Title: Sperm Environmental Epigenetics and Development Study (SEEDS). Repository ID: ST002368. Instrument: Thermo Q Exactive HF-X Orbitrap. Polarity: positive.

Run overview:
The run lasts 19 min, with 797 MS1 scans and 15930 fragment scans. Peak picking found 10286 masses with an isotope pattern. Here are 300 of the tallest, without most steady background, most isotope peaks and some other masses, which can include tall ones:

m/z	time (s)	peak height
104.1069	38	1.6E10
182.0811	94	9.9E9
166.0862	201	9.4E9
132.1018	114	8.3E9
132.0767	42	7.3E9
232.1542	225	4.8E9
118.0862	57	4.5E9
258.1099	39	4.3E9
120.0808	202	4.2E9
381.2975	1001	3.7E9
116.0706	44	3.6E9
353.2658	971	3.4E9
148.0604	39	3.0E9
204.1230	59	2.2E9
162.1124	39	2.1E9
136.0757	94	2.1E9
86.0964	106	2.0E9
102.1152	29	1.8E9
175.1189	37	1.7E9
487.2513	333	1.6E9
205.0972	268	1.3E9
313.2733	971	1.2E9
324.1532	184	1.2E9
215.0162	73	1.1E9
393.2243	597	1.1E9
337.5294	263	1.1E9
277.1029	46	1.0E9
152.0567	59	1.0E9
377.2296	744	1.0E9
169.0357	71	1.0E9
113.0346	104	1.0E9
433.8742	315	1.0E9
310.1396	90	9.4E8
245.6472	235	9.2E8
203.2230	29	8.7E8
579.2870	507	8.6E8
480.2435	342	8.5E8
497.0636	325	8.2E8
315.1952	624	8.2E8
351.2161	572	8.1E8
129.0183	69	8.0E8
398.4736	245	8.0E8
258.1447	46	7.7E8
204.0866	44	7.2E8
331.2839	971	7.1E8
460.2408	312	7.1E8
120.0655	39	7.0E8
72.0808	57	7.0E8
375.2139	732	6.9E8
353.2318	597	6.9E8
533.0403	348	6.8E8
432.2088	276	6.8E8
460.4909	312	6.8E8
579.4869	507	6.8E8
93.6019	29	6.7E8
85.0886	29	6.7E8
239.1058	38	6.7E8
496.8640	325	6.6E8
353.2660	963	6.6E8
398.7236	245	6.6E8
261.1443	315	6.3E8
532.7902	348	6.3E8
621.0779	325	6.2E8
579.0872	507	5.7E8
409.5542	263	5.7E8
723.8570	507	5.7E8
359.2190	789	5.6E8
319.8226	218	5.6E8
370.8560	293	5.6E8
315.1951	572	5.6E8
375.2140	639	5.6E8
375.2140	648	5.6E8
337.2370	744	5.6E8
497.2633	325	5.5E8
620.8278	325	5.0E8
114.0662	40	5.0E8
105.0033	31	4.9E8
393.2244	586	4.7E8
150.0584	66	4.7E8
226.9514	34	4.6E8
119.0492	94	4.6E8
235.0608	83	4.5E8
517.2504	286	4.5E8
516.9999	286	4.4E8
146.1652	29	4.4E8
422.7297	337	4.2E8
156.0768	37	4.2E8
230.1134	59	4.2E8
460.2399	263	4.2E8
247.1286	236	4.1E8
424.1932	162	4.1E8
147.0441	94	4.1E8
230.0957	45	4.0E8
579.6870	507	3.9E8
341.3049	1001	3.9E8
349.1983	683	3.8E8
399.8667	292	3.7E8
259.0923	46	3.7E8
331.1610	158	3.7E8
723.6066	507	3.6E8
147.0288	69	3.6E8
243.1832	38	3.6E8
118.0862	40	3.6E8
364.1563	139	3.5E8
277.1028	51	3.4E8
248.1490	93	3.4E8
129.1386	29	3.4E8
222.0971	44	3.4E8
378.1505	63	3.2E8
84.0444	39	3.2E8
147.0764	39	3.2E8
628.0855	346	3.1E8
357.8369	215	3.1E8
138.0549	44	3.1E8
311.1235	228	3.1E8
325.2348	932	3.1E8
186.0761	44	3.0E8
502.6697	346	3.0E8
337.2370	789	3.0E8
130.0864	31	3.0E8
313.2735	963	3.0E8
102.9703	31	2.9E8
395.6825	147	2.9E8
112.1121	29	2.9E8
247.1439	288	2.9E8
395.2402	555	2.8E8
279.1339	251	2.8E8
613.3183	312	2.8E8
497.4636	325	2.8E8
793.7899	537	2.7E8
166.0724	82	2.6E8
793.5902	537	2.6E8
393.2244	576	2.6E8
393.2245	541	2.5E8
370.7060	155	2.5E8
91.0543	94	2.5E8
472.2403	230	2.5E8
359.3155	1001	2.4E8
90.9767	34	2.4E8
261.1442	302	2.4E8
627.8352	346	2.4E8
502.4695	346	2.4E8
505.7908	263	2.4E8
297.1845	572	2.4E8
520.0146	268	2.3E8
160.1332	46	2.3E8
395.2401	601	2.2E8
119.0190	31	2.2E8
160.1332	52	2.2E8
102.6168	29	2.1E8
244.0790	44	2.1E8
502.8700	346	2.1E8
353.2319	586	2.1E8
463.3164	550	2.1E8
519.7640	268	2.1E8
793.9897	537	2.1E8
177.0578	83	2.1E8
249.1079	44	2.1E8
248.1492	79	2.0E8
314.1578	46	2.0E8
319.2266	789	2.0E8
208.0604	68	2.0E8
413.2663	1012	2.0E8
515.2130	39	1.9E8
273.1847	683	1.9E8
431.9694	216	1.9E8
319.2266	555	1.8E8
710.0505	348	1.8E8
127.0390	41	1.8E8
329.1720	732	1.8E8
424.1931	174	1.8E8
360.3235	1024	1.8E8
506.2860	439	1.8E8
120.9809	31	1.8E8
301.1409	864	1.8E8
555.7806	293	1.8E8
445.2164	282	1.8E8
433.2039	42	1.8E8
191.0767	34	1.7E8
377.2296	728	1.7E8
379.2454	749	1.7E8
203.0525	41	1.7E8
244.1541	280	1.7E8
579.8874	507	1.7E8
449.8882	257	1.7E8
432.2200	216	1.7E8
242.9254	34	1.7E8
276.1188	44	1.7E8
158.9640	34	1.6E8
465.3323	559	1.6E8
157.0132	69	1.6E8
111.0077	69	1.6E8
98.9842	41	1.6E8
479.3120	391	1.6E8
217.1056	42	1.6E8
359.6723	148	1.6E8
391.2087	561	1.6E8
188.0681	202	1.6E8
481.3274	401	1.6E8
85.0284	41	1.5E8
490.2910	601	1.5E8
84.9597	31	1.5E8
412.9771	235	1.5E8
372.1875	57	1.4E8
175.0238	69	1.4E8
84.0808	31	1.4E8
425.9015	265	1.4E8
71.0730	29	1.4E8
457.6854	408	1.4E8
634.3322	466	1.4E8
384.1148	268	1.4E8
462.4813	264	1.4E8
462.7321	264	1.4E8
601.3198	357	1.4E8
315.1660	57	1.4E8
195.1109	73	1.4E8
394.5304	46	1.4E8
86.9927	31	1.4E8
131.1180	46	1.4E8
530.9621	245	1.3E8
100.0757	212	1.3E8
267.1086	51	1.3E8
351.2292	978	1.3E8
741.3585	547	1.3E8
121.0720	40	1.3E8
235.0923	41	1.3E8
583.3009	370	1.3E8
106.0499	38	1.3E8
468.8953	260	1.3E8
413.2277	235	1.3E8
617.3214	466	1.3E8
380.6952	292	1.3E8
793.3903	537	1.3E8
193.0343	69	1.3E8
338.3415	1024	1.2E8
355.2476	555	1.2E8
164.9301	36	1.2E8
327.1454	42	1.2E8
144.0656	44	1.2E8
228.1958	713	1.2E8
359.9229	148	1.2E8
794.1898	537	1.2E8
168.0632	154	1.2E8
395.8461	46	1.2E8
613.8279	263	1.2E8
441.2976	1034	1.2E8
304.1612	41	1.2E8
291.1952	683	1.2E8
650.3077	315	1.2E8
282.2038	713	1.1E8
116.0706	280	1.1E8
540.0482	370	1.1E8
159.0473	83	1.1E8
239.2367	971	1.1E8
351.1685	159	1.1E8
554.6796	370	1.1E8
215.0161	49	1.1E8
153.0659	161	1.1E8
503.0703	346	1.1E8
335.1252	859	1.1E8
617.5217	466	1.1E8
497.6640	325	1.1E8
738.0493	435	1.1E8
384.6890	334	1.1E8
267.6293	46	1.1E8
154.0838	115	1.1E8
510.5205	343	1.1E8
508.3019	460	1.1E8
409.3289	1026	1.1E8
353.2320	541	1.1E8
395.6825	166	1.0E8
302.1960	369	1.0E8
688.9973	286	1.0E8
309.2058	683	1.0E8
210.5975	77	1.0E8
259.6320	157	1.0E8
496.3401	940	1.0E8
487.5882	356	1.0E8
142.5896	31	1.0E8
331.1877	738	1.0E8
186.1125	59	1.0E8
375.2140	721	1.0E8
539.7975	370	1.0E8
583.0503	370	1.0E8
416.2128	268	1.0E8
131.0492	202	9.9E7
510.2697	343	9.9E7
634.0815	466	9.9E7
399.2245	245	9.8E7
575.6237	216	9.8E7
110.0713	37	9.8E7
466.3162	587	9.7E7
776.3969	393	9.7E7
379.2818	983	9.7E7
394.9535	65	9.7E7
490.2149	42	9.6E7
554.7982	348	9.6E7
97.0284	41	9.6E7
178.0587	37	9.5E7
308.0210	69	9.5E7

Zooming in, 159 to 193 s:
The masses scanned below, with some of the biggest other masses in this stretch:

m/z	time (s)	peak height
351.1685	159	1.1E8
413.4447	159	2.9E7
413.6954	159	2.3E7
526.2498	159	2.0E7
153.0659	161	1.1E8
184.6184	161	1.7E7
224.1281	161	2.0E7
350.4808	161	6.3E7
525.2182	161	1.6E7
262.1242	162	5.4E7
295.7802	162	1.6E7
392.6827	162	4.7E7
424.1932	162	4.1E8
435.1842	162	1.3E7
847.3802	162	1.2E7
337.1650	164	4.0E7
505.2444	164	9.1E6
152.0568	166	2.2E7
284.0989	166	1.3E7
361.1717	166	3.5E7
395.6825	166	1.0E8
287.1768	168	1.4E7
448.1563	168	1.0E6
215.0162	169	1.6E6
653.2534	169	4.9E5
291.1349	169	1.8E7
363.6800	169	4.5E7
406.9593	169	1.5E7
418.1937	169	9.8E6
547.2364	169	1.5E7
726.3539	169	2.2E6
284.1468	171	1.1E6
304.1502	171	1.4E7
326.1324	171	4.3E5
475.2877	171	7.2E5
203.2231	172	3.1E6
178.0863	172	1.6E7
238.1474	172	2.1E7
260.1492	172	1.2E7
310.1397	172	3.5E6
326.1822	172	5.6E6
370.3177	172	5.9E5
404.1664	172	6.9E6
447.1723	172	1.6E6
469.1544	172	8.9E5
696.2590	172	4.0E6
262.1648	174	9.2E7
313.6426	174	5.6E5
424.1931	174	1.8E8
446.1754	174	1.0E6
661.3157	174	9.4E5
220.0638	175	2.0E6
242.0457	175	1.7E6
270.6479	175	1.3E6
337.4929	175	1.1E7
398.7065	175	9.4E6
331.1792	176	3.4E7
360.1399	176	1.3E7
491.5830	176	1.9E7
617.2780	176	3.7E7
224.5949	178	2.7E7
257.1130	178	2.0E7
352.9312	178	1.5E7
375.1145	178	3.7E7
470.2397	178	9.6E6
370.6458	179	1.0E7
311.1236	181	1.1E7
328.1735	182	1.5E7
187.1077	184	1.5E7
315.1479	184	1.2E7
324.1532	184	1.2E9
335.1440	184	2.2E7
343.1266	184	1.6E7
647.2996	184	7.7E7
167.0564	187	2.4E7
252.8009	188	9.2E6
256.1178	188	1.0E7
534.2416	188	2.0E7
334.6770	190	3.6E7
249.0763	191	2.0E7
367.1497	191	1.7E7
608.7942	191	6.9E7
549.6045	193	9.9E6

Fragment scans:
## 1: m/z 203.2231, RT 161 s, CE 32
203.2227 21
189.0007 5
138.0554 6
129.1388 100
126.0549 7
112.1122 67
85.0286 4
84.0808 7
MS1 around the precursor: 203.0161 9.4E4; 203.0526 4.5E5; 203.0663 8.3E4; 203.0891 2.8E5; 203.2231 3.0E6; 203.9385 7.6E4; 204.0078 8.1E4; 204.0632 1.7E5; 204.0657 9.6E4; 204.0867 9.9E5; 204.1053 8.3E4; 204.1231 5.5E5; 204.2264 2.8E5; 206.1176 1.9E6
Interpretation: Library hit: Spermine; C10H26N4; [M+H]+; NCCCNCCCCNCCCN.
Annotated peaks: 84.0808: C5H10N+ | 129.1388: C7H17N2+ (piece *CCCCNCCCN) | 203.2227: precursor

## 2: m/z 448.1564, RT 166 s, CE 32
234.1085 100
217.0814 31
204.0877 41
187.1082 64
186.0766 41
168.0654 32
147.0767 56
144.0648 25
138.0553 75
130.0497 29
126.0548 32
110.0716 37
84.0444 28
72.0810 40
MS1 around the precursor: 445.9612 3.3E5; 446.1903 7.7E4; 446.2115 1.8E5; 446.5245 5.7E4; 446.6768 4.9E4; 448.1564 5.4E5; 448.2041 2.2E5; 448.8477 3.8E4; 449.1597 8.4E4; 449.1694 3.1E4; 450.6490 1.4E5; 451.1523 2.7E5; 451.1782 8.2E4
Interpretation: Best ion formula, uncertain: C17H26N3O11+. Confidence 0.63.
Annotated peaks: 72.0810: C4H10N+ | 84.0444: C4H6NO+ | 110.0716: C5H8N3+ | 126.0548: C6H8NO2+ | 130.0497: C5H8NO3+ | 138.0553: C7H8NO2+ | 144.0648: C6H10NO3+ | 147.0767: C5H11N2O3+ | 168.0654: C8H10NO3+ | 186.0766: C8H12NO4+ | 187.1082: C8H15N2O3+ | 204.0877: C8H14NO5+ | 217.0814: C8H13N2O5+ | 234.1085: C8H16N3O5+

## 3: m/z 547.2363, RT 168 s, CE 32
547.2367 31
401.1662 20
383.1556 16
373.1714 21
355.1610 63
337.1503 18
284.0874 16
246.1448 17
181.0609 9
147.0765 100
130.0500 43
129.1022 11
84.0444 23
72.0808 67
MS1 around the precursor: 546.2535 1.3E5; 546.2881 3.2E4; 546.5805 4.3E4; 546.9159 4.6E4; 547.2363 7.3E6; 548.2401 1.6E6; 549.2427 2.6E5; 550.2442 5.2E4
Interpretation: Ion C21H35N6O11+, likely [M+H]+ of C21H34N6O11; structure open. Confidence 0.95. Class: Polypeptides.
Annotated peaks: 72.0808: C4H10N+ | 84.0444: C4H6NO+ | 129.1022: C6H13N2O+ | 130.0500: C5H8NO3+ | 147.0765: C5H11N2O3+ | 181.0609: C8H9N2O3+ | 246.1448: C10H20N3O4+ | 284.0874: C11H14N3O6+ | 401.1662: C16H25N4O8+ (C5H10N2O3 lost) | 547.2367: precursor
Structure candidates for C21H34N6O11 [M+H]+, most likely first: CC(C)C(NC(=O)CNC(=O)C(CC(=O)O)NC(=O)C(N)CCC(=O)O)C(=O)NC(CCC(N)=O)C(=O)O (in silico) 0.13 | not listed 0.87

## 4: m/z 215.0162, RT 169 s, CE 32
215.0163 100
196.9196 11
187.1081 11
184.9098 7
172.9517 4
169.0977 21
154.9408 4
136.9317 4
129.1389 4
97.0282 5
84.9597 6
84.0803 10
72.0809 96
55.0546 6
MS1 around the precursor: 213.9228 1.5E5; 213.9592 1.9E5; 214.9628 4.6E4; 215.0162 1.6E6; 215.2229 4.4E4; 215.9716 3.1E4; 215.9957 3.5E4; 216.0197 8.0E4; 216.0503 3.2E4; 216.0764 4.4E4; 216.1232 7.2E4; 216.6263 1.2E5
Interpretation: No confident formula. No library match.

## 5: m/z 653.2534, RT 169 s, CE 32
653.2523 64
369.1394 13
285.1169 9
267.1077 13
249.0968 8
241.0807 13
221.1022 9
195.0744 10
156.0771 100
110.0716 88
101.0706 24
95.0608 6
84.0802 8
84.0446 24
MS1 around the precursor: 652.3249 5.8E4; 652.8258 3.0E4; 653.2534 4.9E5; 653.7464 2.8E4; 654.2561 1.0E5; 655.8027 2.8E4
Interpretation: Best ion formula, uncertain: C26H37N8O12+. Confidence 0.88.
Annotated peaks: 84.0446: C4H6NO+ | 84.0802: C5H10N+ | 95.0608: C5H7N2+ | 101.0706: C4H9N2O+ | 110.0716: C5H8N3+ | 156.0771: C6H10N3O2+ | 221.1022: C9H17O6+ | 241.0807: C8H11N5O4+• | 249.0968: C10H17O7+ | 267.1077: C10H19O8+ | 653.2523: precursor

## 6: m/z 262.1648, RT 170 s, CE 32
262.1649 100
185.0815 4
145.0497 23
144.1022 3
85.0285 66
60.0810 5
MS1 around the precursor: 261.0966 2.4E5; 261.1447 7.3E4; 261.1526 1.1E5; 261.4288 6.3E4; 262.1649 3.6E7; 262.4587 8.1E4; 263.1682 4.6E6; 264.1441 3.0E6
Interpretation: [M+H]+ of CAR 5:0;O, C12H23NO5 (rule-based lipid annotation).
Annotated peaks: 60.0810: C3H10N+ | 85.0285: C4H5O2+ (C8H19NO3 lost) | 144.1022: C7H14NO2+ (C5H10O3 lost) | 145.0497: C6H9O4+ (C6H15NO lost) | 185.0815: C9H13O4+ | 262.1649: precursor

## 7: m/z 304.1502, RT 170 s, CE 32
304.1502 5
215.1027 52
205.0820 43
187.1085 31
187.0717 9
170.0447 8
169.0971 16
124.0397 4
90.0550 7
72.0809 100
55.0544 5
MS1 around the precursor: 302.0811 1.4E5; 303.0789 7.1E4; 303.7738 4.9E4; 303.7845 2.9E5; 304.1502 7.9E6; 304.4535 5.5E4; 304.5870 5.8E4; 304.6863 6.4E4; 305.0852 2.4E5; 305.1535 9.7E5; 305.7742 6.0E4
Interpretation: Ion C12H22N3O6+, likely [M+H]+ of C12H21N3O6; structure open. Confidence 1.00.
Annotated peaks: 55.0544: C4H7+ | 72.0809: C4H10N+ | 90.0550: C3H8NO2+ | 124.0397: C6H6NO2+ (C6H16N2O4 lost) | 169.0971: C8H13N2O2+ (C4H9NO4 lost) | 170.0447: C7H8NO4+ (C5H14N2O2 lost) | 187.0717: C7H11N2O4+ (C5H11NO2 lost) | 187.1085: C8H15N2O3+ (C4H7NO3 lost) | 205.0820: C7H13N2O5+ (C5H9NO lost) | 215.1027: C9H15N2O4+ (C3H7NO2 lost) | 304.1502: precursor

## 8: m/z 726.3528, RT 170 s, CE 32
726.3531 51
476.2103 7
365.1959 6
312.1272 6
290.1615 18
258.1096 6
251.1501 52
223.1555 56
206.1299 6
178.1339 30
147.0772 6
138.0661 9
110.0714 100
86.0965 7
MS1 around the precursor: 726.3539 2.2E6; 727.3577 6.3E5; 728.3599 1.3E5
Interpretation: Ion C29H48N11O11+, likely [M+H]+ of C29H47N11O11; structure open. Confidence 0.99.
Annotated peaks: 86.0965: C5H12N+ | 110.0714: C5H8N3+ | 138.0661: C6H8N3O+ | 147.0772: C5H11N2O3+ | 178.1339: C10H16N3+ | 223.1555: C11H19N4O+ | 251.1501: C12H19N4O2+ | 258.1096: C11H12N7O+ | 290.1615: C14H20N5O2+ | 312.1272: C7H18N7O7+ | 726.3531: precursor
Structure candidates for C29H47N11O11 [M+H]+, most likely first: CC(C)CC(NC(=O)C(N)Cc1cnc[nH]1)C(=O)NCC(=O)NCC(=O)NC(CO)C(=O)NC(CCC(N)=O)C(=O)NC(CCC(N)=O)C(=O)O (in silico) 0.11 | not listed 0.89

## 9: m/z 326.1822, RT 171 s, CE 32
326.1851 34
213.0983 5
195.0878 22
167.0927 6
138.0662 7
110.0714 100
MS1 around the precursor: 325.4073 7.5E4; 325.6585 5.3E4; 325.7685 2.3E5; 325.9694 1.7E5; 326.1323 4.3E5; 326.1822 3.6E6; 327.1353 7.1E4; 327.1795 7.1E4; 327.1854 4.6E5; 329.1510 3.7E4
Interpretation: Ion C14H24N5O4+, likely [M+H]+ of C14H23N5O4; structure open. Confidence 0.98.
Annotated peaks: 110.0714: C5H8N3+ | 138.0662: C6H8N3O+ (C8H16N2O3 lost) | 167.0927: C7H11N4O+ (C7H13NO3 lost) | 195.0878: C8H11N4O2+ (C6H13NO2 lost) | 213.0983: C8H13N4O3+ (C6H11NO lost) | 326.1851: precursor
Structure candidates for C14H23N5O4 [M+H]+, most likely first: CC(C)CC(NC(=O)CNC(=O)C(N)Cc1cnc[nH]1)C(=O)O 0.06 | CCC(C)C(NC(=O)CNC(=O)C(N)Cc1cnc[nH]1)C(=O)O 0.05 | not listed 0.89

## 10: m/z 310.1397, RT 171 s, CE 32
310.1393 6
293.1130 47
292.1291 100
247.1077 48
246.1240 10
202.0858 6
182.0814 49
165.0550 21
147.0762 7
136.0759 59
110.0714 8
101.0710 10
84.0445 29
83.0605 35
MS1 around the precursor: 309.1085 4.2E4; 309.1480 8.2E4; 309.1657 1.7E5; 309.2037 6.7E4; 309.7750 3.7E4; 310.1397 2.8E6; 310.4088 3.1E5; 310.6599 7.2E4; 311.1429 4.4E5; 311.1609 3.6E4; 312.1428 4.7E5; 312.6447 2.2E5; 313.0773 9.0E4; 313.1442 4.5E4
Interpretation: [M+H]+ of C14H19N3O5; probably Gln-Tyr, NC(=O)CCC(N)C(=O)NC(Cc1ccc(O)cc1)C(=O)O or a near isomer. Confidence 0.72.
Annotated peaks: 83.0605: C4H7N2+ | 84.0445: C4H6NO+ | 101.0710: C4H9N2O+ | 110.0714: C5H8N3+ | 136.0759: C8H10NO+ (C6H10N2O4 lost) | 147.0762: C5H11N2O3+ (C9H9NO2 lost) | 165.0550: C9H9O3+ (C5H11N3O2 lost) | 182.0814: C9H12NO3+ (C5H8N2O2 lost) | 202.0858: C12H12NO2+ (C2H8N2O3 lost) | 246.1240: C13H16N3O2+ (CH2O2 + H2O lost) | 247.1077: C13H15N2O3+ (CH5NO2 lost) | 292.1291: C14H18N3O4+ (H2O lost) | 293.1130: C14H17N2O5+ (NH3 lost) | 310.1393: precursor

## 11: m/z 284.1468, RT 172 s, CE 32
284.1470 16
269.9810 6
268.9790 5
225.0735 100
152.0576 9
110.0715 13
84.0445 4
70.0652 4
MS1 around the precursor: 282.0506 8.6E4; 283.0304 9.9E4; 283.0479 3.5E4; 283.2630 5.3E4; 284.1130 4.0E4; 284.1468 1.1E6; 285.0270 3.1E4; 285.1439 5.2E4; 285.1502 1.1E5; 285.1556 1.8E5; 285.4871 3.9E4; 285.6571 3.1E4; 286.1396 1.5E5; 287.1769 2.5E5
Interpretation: Ion C12H23NNaO5+, likely [M+Na]+ of C12H23NO5; structure open. Confidence 0.74.
Annotated peaks: 70.0652: C4H8N+ | 84.0445: C4H6NO+ | 225.0735: C9H14NaO5+ (C3H9N lost) | 284.1470: precursor

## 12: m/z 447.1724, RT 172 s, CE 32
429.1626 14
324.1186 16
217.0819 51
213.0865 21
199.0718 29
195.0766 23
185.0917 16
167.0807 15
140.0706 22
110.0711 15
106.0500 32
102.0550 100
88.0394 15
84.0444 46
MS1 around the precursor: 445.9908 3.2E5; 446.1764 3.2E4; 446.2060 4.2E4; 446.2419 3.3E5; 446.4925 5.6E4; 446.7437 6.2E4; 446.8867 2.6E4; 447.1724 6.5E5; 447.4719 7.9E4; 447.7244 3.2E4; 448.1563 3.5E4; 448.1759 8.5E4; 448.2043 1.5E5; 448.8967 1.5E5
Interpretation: Ion C17H27N4O10+, likely [M+H]+ of C17H26N4O10; structure open. Confidence 0.83.
Annotated peaks: 84.0444: C4H6NO+ | 88.0394: C3H6NO2+ | 102.0550: C4H8NO2+ | 106.0500: C3H8NO3+ | 110.0711: C5H8N3+ | 140.0706: C7H10NO2+ | 167.0807: C8H11N2O2+ | 185.0917: C8H13N2O3+ | 195.0766: C9H11N2O3+ | 199.0718: C8H11N2O4+ | 213.0865: C9H13N2O4+ | 217.0819: C8H13N2O5+ | 324.1186: C14H18N3O6+ (C3H9NO4 lost) | 429.1626: C17H25N4O9+ (H2O lost)

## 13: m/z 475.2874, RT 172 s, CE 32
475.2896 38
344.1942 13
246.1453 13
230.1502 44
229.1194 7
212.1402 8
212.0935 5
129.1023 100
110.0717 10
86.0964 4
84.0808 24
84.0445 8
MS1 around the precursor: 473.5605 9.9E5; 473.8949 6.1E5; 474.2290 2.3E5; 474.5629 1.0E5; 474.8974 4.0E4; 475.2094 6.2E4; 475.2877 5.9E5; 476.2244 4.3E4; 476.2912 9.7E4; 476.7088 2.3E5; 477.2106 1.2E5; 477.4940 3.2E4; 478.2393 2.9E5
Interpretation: Ion C20H39N6O7+, likely [M+H]+ of C20H38N6O7; structure open. Confidence 0.99.
Annotated peaks: 84.0445: C4H6NO+ | 84.0808: C5H10N+ | 86.0964: C5H12N+ | 110.0717: C5H8N3+ | 129.1023: C6H13N2O+ | 212.0935: C11H10N5+ | 212.1402: C10H18N3O2+ | 230.1502: C10H20N3O3+ | 246.1453: C10H20N3O4+ | 475.2896: precursor

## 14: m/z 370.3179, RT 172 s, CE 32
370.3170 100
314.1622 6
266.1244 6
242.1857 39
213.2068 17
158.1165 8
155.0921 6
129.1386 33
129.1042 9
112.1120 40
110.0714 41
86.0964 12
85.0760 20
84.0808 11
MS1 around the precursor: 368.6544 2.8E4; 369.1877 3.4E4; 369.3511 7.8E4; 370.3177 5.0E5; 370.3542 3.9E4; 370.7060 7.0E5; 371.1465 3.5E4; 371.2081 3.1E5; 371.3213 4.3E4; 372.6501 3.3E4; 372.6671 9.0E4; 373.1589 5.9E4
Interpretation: Tentative formulas, best first: C19H40N5O2+, score 0.52. The first would be C19H39N5O2 as [M+H]+. Under C19H40N5O2+: assigned ions: 242.1857 C12H24N3O2+, 213.2068 C11H25N4+, 155.0921 C6H11N4O+, 129.1386 C7H17N2+, 112.1120 C7H14N+, 110.0714 C5H8N3+, 86.0964 C5H12N+, 85.0760 C4H9N2+, 84.0808 C5H10N+. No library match. The spectrum may be mixed.

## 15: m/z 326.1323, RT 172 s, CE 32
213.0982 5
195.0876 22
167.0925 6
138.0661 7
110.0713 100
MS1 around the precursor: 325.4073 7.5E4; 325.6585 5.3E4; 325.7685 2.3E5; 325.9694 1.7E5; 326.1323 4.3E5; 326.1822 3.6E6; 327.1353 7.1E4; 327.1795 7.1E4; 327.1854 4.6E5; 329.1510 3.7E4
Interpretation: Appears at about the same time as scan 7, and the two masses fit one molecule, C12H21N3O6, as [M+H]+ there and [M+Na]+ here. That would make the ion C12H21N3NaO6+.
Annotated peaks: 110.0713: C5H8N3+ | 138.0661: C6H8N3O+ (C6H13NaO5 lost) | 167.0925: C6H15O5+ (C6H6N3NaO lost)

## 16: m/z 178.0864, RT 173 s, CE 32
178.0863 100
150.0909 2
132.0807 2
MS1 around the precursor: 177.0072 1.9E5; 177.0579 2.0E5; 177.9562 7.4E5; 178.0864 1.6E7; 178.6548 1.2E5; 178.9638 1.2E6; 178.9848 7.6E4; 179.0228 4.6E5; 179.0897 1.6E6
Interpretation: Composition C10H12NO2+; not identified further. A better scan would help confirm this. Confidence 0.97.
Annotated peaks: 132.0807: C9H10N+ (CH2O2 lost) | 150.0909: C9H12NO+ (CO lost) | 178.0863: precursor

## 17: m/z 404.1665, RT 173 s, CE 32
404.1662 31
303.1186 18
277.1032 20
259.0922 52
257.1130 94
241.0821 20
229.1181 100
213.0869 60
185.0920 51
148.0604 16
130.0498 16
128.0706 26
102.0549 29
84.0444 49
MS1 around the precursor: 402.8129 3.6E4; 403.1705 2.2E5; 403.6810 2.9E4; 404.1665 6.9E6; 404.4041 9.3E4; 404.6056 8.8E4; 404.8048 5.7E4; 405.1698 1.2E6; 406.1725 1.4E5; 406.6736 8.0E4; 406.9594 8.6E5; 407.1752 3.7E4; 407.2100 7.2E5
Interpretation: Ion C16H26N3O9+, likely [M+H]+ of C16H25N3O9; structure open. Confidence 0.77.
Annotated peaks: 84.0444: C4H6NO+ | 102.0549: C4H8NO2+ | 128.0706: C6H10NO2+ | 130.0498: C5H8NO3+ | 148.0604: C5H10NO4+ | 185.0920: C8H13N2O3+ | 213.0869: C9H13N2O4+ (C7H13NO5 lost) | 229.1181: C10H17N2O4+ (C6H9NO5 lost) | 241.0821: C10H13N2O5+ (C6H13NO4 lost) | 257.1130: C11H17N2O5+ (C5H9NO4 lost) | 259.0922: C10H15N2O6+ (C6H11NO3 lost) | 277.1032: C10H17N2O7+ (C6H9NO2 lost) | 303.1186: C12H19N2O7+ (C4H7NO2 lost) | 404.1662: precursor

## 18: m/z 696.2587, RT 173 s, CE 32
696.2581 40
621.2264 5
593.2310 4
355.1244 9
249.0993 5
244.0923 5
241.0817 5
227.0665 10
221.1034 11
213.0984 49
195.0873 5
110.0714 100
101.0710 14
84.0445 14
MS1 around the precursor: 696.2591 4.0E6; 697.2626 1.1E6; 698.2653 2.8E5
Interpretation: Low-mass fragments fit 110.0714 C5H8N3+, 101.0710 C4H9N2O+, 84.0445 C4H6NO+. No confident formula. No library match.

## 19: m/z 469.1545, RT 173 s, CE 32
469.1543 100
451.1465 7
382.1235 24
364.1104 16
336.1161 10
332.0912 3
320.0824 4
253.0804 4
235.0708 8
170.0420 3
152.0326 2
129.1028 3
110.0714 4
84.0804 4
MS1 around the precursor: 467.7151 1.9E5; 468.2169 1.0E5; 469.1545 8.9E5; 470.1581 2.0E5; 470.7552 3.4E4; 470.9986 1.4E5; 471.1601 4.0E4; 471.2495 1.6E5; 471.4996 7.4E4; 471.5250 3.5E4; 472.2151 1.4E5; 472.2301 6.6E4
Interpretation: Elutes with scan 12, and together they fit one molecule, C17H26N4O10, as [M+H]+ there and [M+Na]+ here. That would make the ion C17H26N4NaO10+.
Annotated peaks: 84.0804: C5H10N+ | 110.0714: C5H8N3+ | 129.1028: C6H13N2O+ | 152.0326: C5H7NNaO3+ | 170.0420: C5H9NNaO4+ | 235.0708: C11H11N2O4+ | 253.0804: C9H14N2NaO5+ | 336.1161: C13H19N3NaO6+ (C4H7NO4 lost) | 364.1104: C14H19N3NaO7+ (C3H7NO3 lost) | 469.1543: precursor

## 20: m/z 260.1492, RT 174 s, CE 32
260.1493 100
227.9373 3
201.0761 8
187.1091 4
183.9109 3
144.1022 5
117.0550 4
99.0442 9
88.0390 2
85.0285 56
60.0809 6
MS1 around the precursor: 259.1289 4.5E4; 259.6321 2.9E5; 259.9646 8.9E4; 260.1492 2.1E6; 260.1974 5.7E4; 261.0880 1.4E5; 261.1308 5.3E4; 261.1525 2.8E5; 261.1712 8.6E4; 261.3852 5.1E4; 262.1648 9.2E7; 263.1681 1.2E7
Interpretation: Level 3: CAR 5:1;O | C12H21NO5 | [M+H]+. The places of the oxygens and of any double bond are not determined.
Annotated peaks: 60.0809: C3H10N+ | 85.0285: C4H5O2+ (C8H17NO3 lost) | 88.0390: C3H6NO2+ (C9H16O3 lost) | 99.0442: C5H7O2+ (C7H15NO3 lost) | 117.0550: C5H9O3+ (C7H13NO2 lost) | 144.1022: C7H14NO2+ (C5H8O3 lost) | 201.0761: C9H13O5+ (C3H9N lost) | 260.1493: precursor

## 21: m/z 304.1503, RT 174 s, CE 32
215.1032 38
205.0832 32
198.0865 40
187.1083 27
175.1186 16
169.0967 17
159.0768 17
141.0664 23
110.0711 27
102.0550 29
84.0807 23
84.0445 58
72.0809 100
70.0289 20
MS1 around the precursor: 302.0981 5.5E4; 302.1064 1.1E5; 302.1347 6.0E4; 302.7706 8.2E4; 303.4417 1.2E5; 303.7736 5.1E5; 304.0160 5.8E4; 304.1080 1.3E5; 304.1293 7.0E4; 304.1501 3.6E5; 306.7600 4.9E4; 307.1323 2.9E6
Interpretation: Ion C12H22N3O6+, likely [M+H]+ of C12H21N3O6; structure open. Confidence 0.98.
Annotated peaks: 70.0289: C3H4NO+ | 72.0809: C4H10N+ | 84.0445: C4H6NO+ | 84.0807: C5H10N+ | 102.0550: C4H8NO2+ | 110.0711: C5H8N3+ (C7H14O6 lost) | 141.0664: C6H9N2O2+ (C6H13NO4 lost) | 159.0768: C6H11N2O3+ (C6H11NO3 lost) | 169.0967: C8H13N2O2+ (C4H9NO4 lost) | 187.1083: C8H15N2O3+ (C4H7NO3 lost) | 198.0865: C8H12N3O3+ (C4H10O3 lost) | 215.1032: C9H15N2O4+ (C3H7NO2 lost)

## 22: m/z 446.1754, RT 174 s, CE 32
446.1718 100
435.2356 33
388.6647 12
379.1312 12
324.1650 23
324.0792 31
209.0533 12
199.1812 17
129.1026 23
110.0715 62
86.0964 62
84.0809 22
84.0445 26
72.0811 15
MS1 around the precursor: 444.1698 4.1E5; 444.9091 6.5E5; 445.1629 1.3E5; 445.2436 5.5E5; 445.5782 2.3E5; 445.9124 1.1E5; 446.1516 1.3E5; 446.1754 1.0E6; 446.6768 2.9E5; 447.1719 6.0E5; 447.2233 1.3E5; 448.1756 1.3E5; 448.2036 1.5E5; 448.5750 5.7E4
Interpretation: Low-mass fragments fit 129.1026 C6H13N2O+, 110.0715 C5H8N3+, 86.0964 C5H12N+, 84.0809 C5H10N+, 84.0445 C4H6NO+, 72.0811 C4H10N+. No confident formula. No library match.

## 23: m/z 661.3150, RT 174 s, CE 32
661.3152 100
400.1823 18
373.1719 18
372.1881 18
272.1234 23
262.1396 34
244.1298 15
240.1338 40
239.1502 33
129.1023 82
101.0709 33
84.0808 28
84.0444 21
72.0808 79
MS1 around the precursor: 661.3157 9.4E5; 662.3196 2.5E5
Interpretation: Ion C26H45N8O12+, likely [M+H]+ of C26H44N8O12; structure open. Confidence 0.98.
Annotated peaks: 72.0808: C4H10N+ | 84.0444: C4H6NO+ | 84.0808: C5H10N+ | 101.0709: C4H9N2O+ | 129.1023: C6H13N2O+ | 239.1502: C11H19N4O2+ | 240.1338: C11H18N3O3+ | 262.1396: C10H20N3O5+ | 272.1234: C11H18N3O5+ | 661.3152: precursor
Structure candidates for C26H44N8O12 [M+H]+, most likely first: CC(C)C(NC(=O)CNC(=O)C(N)CC(=O)O)C(=O)NC(CCC(N)=O)C(=O)NC(CCCCN)C(=O)NC(CC(=O)O)C(=O)O (in silico) 0.11 | not listed 0.89

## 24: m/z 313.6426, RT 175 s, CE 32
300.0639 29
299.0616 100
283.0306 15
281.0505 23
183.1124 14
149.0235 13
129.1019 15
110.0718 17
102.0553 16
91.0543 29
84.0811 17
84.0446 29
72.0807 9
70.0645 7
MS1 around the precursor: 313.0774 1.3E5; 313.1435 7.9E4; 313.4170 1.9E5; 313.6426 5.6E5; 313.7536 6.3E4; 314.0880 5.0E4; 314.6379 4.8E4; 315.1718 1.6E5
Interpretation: Low-mass fragments fit 102.0553 C4H8NO2+, 91.0543 C7H7+, 84.0811 C5H10N+, 84.0446 C4H6NO+, 72.0807 C4H10N+. No confident formula. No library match.

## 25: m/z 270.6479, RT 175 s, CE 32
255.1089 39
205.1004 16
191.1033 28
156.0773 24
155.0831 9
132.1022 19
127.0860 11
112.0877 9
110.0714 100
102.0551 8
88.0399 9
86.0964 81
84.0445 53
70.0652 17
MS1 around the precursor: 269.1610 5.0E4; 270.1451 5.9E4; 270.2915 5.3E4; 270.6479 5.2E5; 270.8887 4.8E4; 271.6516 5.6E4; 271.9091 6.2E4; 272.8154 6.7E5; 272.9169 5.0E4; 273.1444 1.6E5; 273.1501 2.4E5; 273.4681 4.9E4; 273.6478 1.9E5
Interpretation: Low-mass fragments fit 70.0652 C4H8N+. No confident formula. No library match.

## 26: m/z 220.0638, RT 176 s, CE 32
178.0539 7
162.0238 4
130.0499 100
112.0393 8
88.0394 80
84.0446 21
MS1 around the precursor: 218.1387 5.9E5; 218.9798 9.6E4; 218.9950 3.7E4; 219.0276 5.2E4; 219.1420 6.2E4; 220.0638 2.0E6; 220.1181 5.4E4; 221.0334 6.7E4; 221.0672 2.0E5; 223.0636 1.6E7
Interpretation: Ion C8H14NO4S+, likely [M+H]+ of C8H13NO4S; structure open. Confidence 0.97.
Annotated peaks: 84.0446: C4H6NO+ (C4H8O3S lost) | 88.0394: C3H6NO2+ (C5H8O2S lost) | 112.0393: C5H6NO2+ (C3H8O2S lost) | 130.0499: C5H8NO3+ (C3H6OS lost) | 178.0539: C6H12NO3S+ (C2H2O lost)
Structure candidates for C8H13NO4S [M+H]+, most likely first: N-acetylalliin, C=CCS(=O)CC(NC(C)=O)C(=O)O 0.13 | not listed 0.87

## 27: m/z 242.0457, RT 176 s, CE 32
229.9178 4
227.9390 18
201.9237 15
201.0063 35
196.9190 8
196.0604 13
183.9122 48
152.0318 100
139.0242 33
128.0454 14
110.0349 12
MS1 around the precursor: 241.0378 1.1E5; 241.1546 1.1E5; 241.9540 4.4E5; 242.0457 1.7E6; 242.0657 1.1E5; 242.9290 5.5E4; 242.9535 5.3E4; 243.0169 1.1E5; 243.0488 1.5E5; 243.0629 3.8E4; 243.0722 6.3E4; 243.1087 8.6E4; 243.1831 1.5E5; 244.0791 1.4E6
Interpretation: Comes out with scan 26, and together they fit one molecule, C8H13NO4S, as [M+H]+ there and [M+Na]+ here. The ion is then C8H13NNaO4S+.
Annotated peaks: 152.0318: C5H7NNaO3+ (C3H6OS lost)

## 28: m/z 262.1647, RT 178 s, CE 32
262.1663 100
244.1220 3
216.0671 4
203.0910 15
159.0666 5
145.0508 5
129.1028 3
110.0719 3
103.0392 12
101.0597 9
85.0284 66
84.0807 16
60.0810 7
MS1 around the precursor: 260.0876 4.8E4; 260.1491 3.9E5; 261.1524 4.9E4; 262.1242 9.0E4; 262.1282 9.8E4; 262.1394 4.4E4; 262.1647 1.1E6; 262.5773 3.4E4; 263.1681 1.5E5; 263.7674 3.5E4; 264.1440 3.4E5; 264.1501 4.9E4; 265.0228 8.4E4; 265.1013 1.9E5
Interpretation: Fragments are those of a acylcarnitine. Mass fits CAR 5:0;O, C12H23NO5, as [M+H]+.
Annotated peaks: 60.0810: C3H10N+ | 84.0807: C5H10N+ (C7H14O5 lost) | 85.0284: C4H5O2+ (C8H19NO3 lost) | 101.0597: C5H9O2+ (C7H15NO3 lost) | 103.0392: C4H7O3+ (C8H17NO2 lost) | 203.0910: C9H15O5+ (C3H9N lost) | 262.1663: precursor

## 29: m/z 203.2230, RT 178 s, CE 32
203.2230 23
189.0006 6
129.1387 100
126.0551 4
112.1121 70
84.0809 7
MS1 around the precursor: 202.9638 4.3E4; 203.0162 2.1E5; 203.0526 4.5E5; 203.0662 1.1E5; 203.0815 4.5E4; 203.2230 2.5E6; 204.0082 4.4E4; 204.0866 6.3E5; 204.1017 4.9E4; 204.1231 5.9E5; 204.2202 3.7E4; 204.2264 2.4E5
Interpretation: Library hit: Spermine; C10H26N4; [M+H]+; NCCCNCCCCNCCCN.
Annotated peaks: 84.0809: C5H10N+ | 129.1387: C7H17N2+ (piece *CCCCNCCCN) | 203.2230: precursor

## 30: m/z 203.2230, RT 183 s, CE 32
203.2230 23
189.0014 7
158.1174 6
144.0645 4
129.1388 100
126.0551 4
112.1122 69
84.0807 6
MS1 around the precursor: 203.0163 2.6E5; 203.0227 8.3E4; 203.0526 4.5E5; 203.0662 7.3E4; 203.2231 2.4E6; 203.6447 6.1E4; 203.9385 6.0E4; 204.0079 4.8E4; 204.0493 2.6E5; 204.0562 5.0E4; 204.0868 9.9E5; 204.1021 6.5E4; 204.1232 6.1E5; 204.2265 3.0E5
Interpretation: [M+H]+, C10H26N4, NCCCNCCCCNCCCN, Spermine [level 2].
Annotated peaks: 84.0807: C5H10N+ | 129.1388: C7H17N2+ (piece *CCCCNCCCN) | 203.2230: precursor

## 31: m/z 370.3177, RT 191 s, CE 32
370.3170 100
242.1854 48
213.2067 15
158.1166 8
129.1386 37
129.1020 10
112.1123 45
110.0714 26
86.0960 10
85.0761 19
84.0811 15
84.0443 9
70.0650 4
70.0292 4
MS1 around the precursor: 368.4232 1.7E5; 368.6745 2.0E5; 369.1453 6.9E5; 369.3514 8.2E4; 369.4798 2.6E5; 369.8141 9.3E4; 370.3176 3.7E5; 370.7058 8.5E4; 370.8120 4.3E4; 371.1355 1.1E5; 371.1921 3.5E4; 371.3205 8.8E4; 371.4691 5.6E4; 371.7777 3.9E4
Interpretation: Low-mass fragments fit 129.1386 C7H17N2+, 129.1020 C6H13N2O+, 112.1123 C7H14N+, 110.0714 C5H8N3+, 86.0960 C5H12N+, 85.0761 C4H9N2+, 84.0811 C5H10N+, 84.0443 C4H6NO+, 70.0650 C4H8N+, 70.0292 C3H4NO+. No confident formula. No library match.

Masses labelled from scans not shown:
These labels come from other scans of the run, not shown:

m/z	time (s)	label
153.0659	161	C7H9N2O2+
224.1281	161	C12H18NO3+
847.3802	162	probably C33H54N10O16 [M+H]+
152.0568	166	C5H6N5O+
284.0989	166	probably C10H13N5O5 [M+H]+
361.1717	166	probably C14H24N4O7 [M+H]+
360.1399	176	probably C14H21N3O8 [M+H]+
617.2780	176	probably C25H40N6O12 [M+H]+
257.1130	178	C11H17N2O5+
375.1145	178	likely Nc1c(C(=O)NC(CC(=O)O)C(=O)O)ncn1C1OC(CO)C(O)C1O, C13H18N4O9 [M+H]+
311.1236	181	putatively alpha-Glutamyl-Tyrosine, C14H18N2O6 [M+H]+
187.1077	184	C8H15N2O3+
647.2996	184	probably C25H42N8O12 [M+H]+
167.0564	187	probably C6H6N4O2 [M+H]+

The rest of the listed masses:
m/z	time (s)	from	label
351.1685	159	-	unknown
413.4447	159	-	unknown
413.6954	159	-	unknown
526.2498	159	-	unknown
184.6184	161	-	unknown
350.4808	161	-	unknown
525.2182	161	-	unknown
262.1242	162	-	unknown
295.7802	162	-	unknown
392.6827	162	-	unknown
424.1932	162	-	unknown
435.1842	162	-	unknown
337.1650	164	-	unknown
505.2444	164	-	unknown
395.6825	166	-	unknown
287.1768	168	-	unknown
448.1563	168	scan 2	tentatively C17H26N3O11+
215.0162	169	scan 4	unknown
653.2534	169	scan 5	tentatively C26H37N8O12+
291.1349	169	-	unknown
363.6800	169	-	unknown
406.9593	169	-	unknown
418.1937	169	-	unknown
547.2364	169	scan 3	probably C21H34N6O11 [M+H]+
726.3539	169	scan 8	probably C29H47N11O11 [M+H]+
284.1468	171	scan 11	probably C12H23NO5 [M+Na]+
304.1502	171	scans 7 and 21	probably C12H21N3O6 [M+H]+
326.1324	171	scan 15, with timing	probably [M+Na]+ of the molecule that gives 304.1502 (C12H21N3O6)
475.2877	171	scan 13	probably C20H38N6O7 [M+H]+
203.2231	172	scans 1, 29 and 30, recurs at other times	putatively Spermine, C10H26N4 [M+H]+ (perhaps background, or a peak's tail)
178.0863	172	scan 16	probably C10H12NO2+
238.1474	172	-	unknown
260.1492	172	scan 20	CAR 5:1;O, C12H21NO5 [M+H]+
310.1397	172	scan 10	likely Gln-Tyr or an isomer, C14H19N3O5 [M+H]+
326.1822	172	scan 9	probably C14H23N5O4 [M+H]+
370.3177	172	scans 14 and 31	unknown
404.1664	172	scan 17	probably C16H25N3O9 [M+H]+
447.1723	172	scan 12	probably C17H26N4O10 [M+H]+
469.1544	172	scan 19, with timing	probably [M+Na]+ of the molecule that gives 447.1723 (C17H26N4O10)
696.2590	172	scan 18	unknown
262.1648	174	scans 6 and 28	CAR 5:0;O, C12H23NO5 [M+H]+
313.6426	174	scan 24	unknown
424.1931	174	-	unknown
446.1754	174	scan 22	unknown
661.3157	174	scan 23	probably C26H44N8O12 [M+H]+
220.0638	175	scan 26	probably C8H13NO4S [M+H]+
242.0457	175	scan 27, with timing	probably [M+Na]+ of the molecule that gives 220.0638 (C8H13NO4S)
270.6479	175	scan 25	unknown
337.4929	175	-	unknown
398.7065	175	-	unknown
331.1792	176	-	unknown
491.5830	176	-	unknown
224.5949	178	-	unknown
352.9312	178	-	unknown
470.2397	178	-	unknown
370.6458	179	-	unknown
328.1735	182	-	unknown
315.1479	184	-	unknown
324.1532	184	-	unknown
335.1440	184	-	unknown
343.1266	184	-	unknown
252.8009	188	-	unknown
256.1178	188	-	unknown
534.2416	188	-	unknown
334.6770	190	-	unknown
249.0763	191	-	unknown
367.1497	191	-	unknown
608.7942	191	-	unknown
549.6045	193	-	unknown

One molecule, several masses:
- At 171 s, 2 masses probably come from one molecule, C12H21N3O6: 304.1502 [M+H]+ and 326.1324 [M+Na]+.
- At 172 s, 2 masses probably come from one molecule, C17H26N4O10: 447.1723 [M+H]+ and 469.1544 [M+Na]+.
- At 175 s, 2 masses probably come from one molecule, C8H13NO4S: 220.0638 [M+H]+ and 242.0457 [M+Na]+.